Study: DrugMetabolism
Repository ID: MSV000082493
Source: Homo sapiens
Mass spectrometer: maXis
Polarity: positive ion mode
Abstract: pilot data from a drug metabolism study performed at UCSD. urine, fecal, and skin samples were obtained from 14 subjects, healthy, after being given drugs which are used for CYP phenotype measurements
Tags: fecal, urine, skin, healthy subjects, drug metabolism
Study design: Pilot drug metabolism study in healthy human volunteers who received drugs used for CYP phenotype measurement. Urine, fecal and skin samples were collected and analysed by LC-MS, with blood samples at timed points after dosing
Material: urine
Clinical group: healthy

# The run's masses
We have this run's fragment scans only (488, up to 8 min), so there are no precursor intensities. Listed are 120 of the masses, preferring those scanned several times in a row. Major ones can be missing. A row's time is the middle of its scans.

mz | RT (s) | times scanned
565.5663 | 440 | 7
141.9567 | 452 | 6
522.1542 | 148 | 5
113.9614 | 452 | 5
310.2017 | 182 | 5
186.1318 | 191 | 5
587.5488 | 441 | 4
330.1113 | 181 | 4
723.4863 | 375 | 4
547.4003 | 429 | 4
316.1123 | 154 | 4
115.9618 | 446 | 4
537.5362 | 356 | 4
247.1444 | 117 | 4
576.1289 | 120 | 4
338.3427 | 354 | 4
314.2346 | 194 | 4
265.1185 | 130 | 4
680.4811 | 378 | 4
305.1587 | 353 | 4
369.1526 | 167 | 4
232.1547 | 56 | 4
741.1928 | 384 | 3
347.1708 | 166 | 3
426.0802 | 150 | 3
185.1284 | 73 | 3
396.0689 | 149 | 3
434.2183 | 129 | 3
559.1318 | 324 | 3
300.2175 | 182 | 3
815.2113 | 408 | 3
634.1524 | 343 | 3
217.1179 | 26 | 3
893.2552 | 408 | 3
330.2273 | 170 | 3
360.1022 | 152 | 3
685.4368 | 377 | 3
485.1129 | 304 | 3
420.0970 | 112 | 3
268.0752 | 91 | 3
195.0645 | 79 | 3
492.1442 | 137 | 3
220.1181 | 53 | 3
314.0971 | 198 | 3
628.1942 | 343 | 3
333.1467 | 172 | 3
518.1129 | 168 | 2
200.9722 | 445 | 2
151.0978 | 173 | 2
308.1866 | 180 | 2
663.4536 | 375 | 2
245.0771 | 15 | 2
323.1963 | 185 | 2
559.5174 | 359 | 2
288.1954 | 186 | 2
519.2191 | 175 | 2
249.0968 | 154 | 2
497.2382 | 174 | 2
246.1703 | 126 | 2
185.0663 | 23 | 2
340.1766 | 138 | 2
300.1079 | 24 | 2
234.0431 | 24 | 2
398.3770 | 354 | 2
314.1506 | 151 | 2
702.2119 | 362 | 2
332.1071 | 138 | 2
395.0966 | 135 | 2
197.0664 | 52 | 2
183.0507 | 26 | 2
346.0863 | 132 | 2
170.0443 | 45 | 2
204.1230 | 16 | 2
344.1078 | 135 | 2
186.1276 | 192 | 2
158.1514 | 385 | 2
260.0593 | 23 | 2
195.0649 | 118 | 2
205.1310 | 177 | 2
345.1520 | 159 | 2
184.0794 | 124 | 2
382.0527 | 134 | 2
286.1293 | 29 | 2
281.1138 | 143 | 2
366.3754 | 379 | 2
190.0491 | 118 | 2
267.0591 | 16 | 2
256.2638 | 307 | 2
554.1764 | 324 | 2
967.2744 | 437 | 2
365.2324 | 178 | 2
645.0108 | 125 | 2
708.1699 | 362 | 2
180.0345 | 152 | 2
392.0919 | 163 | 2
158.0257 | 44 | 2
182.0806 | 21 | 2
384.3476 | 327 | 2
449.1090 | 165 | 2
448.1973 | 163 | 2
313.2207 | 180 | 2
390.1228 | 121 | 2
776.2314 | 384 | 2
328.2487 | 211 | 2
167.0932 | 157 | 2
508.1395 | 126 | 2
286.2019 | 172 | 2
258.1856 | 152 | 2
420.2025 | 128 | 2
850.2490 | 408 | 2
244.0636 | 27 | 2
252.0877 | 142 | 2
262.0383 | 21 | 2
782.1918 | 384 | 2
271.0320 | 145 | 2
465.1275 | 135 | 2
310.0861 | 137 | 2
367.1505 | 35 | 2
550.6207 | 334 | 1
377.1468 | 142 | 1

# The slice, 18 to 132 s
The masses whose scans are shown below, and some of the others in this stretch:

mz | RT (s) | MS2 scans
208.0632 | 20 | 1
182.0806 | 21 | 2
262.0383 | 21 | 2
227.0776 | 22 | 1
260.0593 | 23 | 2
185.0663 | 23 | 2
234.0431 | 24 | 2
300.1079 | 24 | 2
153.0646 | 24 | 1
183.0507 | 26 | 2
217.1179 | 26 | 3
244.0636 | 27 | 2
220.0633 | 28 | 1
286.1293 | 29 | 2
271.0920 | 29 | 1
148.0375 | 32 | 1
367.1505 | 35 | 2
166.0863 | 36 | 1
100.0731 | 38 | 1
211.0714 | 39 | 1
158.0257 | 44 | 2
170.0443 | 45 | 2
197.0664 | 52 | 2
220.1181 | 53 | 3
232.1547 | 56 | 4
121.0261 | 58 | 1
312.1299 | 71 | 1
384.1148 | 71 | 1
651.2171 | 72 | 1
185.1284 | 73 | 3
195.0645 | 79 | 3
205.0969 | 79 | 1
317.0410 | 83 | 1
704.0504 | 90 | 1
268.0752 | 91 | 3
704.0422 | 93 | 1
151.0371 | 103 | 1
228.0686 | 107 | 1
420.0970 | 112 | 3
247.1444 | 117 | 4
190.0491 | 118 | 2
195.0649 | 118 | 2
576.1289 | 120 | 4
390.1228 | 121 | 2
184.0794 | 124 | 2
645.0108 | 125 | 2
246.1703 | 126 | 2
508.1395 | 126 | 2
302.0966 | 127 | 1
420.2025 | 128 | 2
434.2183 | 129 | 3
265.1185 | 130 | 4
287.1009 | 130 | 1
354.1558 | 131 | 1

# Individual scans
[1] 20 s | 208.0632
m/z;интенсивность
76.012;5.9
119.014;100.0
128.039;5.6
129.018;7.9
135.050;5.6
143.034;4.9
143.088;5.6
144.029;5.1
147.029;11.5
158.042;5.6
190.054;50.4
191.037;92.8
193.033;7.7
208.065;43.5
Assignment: Ion C7H14NO4S+, likely [M+H]+ of C7H13NO4S; structure open. Estimated probability 0.89. Likely class: Carboxylic acids and derivatives.
Assigned peaks: 129.018: C5H5O4+; 143.034: C6H7O4+; 144.029: C5H6NO4+; 190.054: C7H12NO3S+ (H2O lost); 191.037: C7H11O4S+ (NH3 lost); 208.065: precursor
Ranked candidates for C7H13NO4S [M+H]+: 23% Isobuteine, CC(CSCC(N)C(=O)O)C(=O)O; 4% 4-[(2R)-2-amino-2-carboxyethyl]sulfanylbutanoic acid, NC(CSCCCC(=O)O)C(=O)O (in silico); 73% not listed

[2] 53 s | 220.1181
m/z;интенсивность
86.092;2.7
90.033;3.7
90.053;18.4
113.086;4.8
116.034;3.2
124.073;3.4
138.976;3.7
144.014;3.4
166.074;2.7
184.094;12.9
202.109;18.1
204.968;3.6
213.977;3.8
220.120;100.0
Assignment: The ion is C9H18NO5+. A better scan would help confirm this.

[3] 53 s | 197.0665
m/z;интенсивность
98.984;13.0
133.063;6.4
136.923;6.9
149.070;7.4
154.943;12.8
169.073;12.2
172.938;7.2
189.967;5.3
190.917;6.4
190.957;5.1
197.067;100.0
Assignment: Ion formula probably C7H9N4O3+.

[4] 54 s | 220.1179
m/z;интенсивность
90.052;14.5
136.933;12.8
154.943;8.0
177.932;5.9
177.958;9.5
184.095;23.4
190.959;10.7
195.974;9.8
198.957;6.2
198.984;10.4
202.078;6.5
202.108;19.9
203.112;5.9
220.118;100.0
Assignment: Ion C9H18NO5+, likely [M+H]+ of C9H17NO5; structure open.

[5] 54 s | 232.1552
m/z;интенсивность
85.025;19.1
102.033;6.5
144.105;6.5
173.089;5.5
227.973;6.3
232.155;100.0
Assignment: Ion formula probably C11H22NO4+.

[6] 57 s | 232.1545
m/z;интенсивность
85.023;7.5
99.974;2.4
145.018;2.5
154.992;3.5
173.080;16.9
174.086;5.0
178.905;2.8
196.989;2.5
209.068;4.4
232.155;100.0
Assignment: The ion is C11H22NO4+.

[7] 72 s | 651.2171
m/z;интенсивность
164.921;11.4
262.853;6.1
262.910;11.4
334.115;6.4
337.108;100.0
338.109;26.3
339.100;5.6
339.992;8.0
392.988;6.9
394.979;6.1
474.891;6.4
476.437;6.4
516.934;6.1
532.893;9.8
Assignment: The ion is C36H36NaO10+. A better scan would help confirm this. Estimated probability 0.94.

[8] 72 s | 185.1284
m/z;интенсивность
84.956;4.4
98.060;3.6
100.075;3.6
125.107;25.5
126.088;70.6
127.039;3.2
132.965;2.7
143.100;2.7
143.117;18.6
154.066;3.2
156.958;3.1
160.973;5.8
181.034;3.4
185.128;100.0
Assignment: The ion is C9H17N2O2+. A better scan would help confirm this.

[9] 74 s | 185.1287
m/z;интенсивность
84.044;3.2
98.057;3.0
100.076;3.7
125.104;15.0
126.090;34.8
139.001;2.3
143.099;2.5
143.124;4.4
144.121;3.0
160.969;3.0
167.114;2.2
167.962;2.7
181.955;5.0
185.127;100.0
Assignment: The ion is C9H17N2O2+. A better scan would help confirm this. Estimated probability 0.97.
Assigned peaks: 84.044: C4H6NO+; 100.076: C5H10NO+ (C4H7NO lost); 126.090: C7H12NO+ (C2H5NO lost); 185.127: precursor
Ranked candidates for C9H16N2O2 [M+H]+: 41% N-[3-(2-oxopyrrolidin-1-yl)propyl]acetamide, CC(=O)NCCCN1CCCC1=O; 59% not listed

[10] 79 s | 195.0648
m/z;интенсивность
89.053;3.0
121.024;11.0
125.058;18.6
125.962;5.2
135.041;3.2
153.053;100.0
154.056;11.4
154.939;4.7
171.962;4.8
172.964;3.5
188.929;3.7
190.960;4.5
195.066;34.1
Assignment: [M+H]+ of C10H10O4; a weak lead is Vanillin acetate, COc1cc(C=O)ccc1OC(C)=O or something close to it. A better scan would help confirm this. Estimated probability 0.65.
Assigned peaks: 153.053: C8H9O3+ (C2H2O lost); 195.066: precursor
Ranked candidates for C10H10O4 [M+H]+: 28% Vanillin acetate, COc1cc(C=O)ccc1OC(C)=O; 72% not listed

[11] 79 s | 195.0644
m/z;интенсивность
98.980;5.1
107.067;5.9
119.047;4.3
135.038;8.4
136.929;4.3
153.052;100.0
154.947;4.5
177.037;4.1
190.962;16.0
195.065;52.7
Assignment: Ion formula probably C10H11O4+. A better scan would help confirm this. Some main peaks are unassigned, so the spectrum may be mixed.

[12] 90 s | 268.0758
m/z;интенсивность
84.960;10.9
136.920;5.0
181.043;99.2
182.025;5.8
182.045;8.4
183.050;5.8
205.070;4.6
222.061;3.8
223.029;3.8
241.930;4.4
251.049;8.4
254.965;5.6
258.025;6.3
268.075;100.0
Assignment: Tentatively COc1ccc2nc(SCC(N)C(=O)O)[nH]c2c1 (C11H13N3O3S, [M+H]+). A better scan would help confirm this. Estimated probability 0.66.
Assigned peaks: 181.043: C8H9N2OS+ (C3H5NO2 lost); 182.025: C8H8NO2S+ (C3H6N2O lost); 251.049: C11H11N2O3S+ (NH3 lost); 268.075: precursor
Ranked candidates for C11H13N3O3S [M+H]+: 66% COc1ccc2nc(SCC(N)C(=O)O)[nH]c2c1; 34% not listed

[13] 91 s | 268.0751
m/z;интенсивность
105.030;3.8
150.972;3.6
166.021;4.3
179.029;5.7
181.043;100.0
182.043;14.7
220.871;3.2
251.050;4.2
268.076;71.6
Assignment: Likely COc1ccc2nc(SCC(N)C(=O)O)[nH]c2c1 (C11H13N3O3S, [M+H]+). Estimated probability 0.70.
Assigned peaks: 179.029: C8H7N2OS+ (piece *Sc1nc2ccc(OC)cc2[nH]1); 181.043: C8H9N2OS+ (piece *Sc1nc2ccc(OC)cc2[nH]1); 251.050: C11H11N2O3S+ (NH3 lost); 268.076: precursor
Ranked candidates for C11H13N3O3S [M+H]+: 70% COc1ccc2nc(SCC(N)C(=O)O)[nH]c2c1; 30% not listed

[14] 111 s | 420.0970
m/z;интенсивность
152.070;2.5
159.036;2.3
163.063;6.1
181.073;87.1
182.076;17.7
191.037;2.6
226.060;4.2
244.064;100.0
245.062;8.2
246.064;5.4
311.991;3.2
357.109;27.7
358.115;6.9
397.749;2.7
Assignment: Mass differences fit C6H8O6 to 244.064.

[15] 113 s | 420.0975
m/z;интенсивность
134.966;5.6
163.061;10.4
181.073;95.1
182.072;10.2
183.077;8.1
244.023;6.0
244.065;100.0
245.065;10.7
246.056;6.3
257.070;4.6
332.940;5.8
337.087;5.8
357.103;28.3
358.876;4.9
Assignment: Mass differences fit C6H8O6 to 244.065.

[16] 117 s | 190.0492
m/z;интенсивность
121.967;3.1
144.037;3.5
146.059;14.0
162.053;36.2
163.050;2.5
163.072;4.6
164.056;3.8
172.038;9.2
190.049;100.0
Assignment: Ion C10H8NO3+, likely [M+H]+ of C10H7NO3; structure open. A better scan would help confirm this. Estimated probability 0.92.
Assigned peaks: 146.059: C9H8NO+ (CO2 lost); 162.053: C9H8NO2+ (CO lost); 172.038: C10H6NO2+ (H2O lost); 190.049: precursor

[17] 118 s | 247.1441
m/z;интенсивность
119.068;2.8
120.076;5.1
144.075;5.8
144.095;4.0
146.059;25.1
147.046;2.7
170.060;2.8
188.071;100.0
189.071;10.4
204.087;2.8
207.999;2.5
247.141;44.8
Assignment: The ion is C14H19N2O2+. Estimated probability 1.00.
Assigned peaks: 146.059: C9H8NO+; 188.071: C11H10NO2+ (C3H9N lost); 247.141: precursor

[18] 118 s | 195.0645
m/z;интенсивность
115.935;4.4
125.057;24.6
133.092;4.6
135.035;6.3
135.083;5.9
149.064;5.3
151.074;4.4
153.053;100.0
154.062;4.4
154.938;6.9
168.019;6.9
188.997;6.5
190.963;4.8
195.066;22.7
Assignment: [M+H]+ of C10H10O4; a weak lead is Vanillin acetate, COc1cc(C=O)ccc1OC(C)=O or something close to it. A better scan would help confirm this. Estimated probability 0.56.
Assigned peaks: 151.074: C9H11O2+ (CO2 lost); 153.053: C8H9O3+ (C2H2O lost); 195.066: precursor
Ranked candidates for C10H10O4 [M+H]+: 30% Vanillin acetate, COc1cc(C=O)ccc1OC(C)=O; 8% (5-formyl-2-methoxyphenyl) acetate, COc1ccc(C=O)cc1OC(C)=O; 62% not listed

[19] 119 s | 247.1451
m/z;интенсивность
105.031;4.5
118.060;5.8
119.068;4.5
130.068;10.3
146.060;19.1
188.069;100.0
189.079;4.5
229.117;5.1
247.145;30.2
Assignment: The ion is C14H19N2O2+. Estimated probability 0.99.
Assigned peaks: 146.060: C9H8NO+; 188.069: C11H10NO2+ (C3H9N lost); 247.145: precursor

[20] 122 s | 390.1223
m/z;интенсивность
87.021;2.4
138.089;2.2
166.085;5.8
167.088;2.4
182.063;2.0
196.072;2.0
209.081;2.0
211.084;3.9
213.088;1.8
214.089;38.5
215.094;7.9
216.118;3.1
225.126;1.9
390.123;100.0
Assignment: Ion C16H24NO8S+, likely [M]+ of C16H24NO8S; structure open. A better scan would help confirm this. Estimated probability 0.71.
Assigned peaks: 166.085: C9H12NO2+; 182.063: C9H12NOS+; 214.089: C10H16NO2S+; 390.123: precursor
Ranked candidates for C16H24NO8S [M]+: 12% COc1cc(C=CC(=O)OCC[N+](C)(C)C)cc(OC)c1OS(=O)(=O)O (in silico); 88% not listed

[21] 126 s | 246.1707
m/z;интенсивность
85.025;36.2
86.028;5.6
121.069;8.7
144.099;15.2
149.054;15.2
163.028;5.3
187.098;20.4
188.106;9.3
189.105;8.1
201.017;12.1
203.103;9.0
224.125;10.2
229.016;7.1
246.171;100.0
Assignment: Ion formula probably C12H24NO4+.

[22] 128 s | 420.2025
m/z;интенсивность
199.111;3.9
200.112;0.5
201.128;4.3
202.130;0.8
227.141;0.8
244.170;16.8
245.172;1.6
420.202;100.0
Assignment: [M+H]+ of C22H29NO7; a weak lead is O=C(O)C1OC(Oc2ccc3c(c2)C24CCCCC2C(C3)NCC4)C(O)C(O)C1O or something close to it. Estimated probability 0.68. Likely class: Morphinans.
Assigned peaks: 199.111: C14H15O+; 201.128: C14H17O+; 227.141: C16H19O+; 244.170: C16H22NO+; 420.202: precursor

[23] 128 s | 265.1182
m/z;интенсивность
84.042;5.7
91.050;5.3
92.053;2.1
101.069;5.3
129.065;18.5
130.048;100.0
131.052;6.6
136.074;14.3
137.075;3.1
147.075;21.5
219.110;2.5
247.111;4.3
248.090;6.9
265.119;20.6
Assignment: Neutral formula C13H16N2O4 ([M+H]+); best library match Phenylacetylglutamine, SMILES NC(=O)CCC(NC(=O)Cc1ccccc1)C(=O)O. (Organic acids and derivatives / Carboxylic acids and derivatives).
Assigned peaks: 91.050: C2H7N2O2+; 101.069: C4H9N2O+; 129.065: C5H9N2O2+; 130.048: C5H8NO3+ (piece *C(CCC(N)=O)C(=O)O); 136.074: C8H10NO+ (piece *NC(=O)Cc1ccccc1); 147.075: C5H11N2O3+ (piece *NC(CCC(N)=O)C(=O)O); 248.090: C13H14NO4+ (NH3 lost); 265.119: precursor

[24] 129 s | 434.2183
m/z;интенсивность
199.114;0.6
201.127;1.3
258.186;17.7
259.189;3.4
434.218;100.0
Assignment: [M+H]+ of C23H31NO7; a weak lead is dextrorphan O-glucuronide, CN1CCC23CCCCC2C1Cc1ccc(OC2OC(C(=O)O)C(O)C(O)C2O)cc13 or something close to it. Estimated probability 0.68. Likely class: Morphinans.
Assigned peaks: 201.127: C14H17O+; 258.186: C17H24NO+; 434.218: precursor

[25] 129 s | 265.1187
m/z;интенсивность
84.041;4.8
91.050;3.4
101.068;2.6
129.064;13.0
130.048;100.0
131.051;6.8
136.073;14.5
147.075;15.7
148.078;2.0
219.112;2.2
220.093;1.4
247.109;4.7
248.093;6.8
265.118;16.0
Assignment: Neutral formula C13H16N2O4 ([M+H]+); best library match Phenylacetylglutamine, SMILES NC(=O)CCC(NC(=O)Cc1ccccc1)C(=O)O. Belongs to Organic acids and derivatives / Carboxylic acids and derivatives.
Assigned peaks: 91.050: C2H7N2O2+; 129.064: C5H9N2O2+; 130.048: C5H8NO3+ (piece *C(CCC(N)=O)C(=O)O); 147.075: C5H11N2O3+ (piece *NC(CCC(N)=O)C(=O)O); 247.109: C13H15N2O3+ (H2O lost); 248.093: C13H14NO4+ (NH3 lost); 265.118: precursor

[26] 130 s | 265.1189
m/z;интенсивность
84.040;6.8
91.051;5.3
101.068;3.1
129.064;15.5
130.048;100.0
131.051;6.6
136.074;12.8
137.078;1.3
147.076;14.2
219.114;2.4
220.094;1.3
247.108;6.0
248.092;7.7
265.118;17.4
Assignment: [M+H]+, C13H16N2O4, NC(=O)CCC(NC(=O)Cc1ccccc1)C(=O)O, Phenylacetylglutamine [level 2]. Class: Organic acids and derivatives / Carboxylic acids and derivatives.
Assigned peaks: 91.051: C2H7N2O2+; 129.064: C5H9N2O2+; 130.048: C5H8NO3+ (piece *C(CCC(N)=O)C(=O)O); 136.074: C8H10NO+ (piece *NC(=O)Cc1ccccc1); 147.076: C5H11N2O3+ (piece *NC(CCC(N)=O)C(=O)O); 247.108: C13H15N2O3+ (H2O lost); 248.092: C13H14NO4+ (NH3 lost); 265.118: precursor

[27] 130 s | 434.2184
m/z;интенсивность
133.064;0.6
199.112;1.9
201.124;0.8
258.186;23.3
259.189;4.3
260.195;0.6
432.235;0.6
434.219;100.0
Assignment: [M+H]+ of C23H31NO7; a weak lead is dextrorphan O-glucuronide, CN1CCC23CCCCC2C1Cc1ccc(OC2OC(C(=O)O)C(O)C(O)C2O)cc13 or something close to it. Estimated probability 0.68. Likely class: Morphinans.
Assigned peaks: 199.112: C14H15O+; 258.186: C17H24NO+; 434.219: precursor

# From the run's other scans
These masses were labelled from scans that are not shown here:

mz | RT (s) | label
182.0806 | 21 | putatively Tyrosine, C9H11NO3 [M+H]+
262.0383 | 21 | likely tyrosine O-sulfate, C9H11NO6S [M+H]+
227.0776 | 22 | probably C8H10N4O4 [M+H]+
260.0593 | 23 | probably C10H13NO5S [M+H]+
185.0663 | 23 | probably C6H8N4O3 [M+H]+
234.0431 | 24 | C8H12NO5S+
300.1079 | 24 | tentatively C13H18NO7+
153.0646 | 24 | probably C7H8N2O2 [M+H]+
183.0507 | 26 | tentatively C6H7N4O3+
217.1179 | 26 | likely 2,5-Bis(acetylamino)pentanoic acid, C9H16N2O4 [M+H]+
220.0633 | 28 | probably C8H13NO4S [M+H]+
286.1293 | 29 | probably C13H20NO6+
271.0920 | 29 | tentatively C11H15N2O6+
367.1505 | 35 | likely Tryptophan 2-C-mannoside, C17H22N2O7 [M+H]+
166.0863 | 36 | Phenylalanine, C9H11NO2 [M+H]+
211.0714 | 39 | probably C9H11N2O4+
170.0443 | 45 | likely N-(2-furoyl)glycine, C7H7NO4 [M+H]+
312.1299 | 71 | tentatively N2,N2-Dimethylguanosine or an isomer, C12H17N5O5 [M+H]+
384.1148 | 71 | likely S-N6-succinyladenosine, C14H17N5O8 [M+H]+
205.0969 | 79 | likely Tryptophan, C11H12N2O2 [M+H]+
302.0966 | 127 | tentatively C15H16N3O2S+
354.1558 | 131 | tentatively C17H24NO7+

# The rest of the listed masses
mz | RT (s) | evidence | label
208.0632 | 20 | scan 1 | probably C7H13NO4S [M+H]+
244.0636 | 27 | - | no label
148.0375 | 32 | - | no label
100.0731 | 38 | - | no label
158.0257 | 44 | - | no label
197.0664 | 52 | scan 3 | tentatively C7H9N4O3+
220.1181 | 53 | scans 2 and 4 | probably C9H17NO5 [M+H]+
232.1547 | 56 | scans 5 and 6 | tentatively C11H22NO4+
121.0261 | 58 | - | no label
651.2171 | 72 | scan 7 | probably C36H36NaO10+
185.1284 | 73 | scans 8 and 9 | probably C9H17N2O2+
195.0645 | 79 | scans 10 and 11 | tentatively Vanillin acetate or an isomer, C10H10O4 [M+H]+
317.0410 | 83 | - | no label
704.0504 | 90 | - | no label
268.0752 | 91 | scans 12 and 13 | likely COc1ccc2nc(SCC(N)C(=O)O)[nH]c2c1, C11H13N3O3S [M+H]+
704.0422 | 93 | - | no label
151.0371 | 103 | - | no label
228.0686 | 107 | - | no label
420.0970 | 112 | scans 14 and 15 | no label
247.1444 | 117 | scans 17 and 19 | C14H19N2O2+
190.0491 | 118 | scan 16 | probably C10H7NO3 [M+H]+
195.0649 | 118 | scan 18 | tentatively Vanillin acetate or an isomer, C10H10O4 [M+H]+
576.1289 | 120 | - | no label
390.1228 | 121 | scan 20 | probably C16H24NO8S [M]+
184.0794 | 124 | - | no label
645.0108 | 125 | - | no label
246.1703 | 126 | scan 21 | tentatively C12H24NO4+
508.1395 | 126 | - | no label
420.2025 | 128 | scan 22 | tentatively O=C(O)C1OC(Oc2ccc3c(c2)C24CCCCC2C(C3)NCC4)C(O)C(O)C1O or an isomer, C22H29NO7 [M+H]+
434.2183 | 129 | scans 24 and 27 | tentatively dextrorphan O-glucuronide or an isomer, C23H31NO7 [M+H]+
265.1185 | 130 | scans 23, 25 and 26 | putatively Phenylacetylglutamine, C13H16N2O4 [M+H]+
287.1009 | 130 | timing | probably [M+Na]+ of the molecule that gives 265.1185 (putatively Phenylacetylglutamine)

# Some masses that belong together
- At 130 s, 2 masses probably come from one molecule, putatively Phenylacetylglutamine (C13H16N2O4): 265.1185 [M+H]+ and 287.1009 [M+Na]+.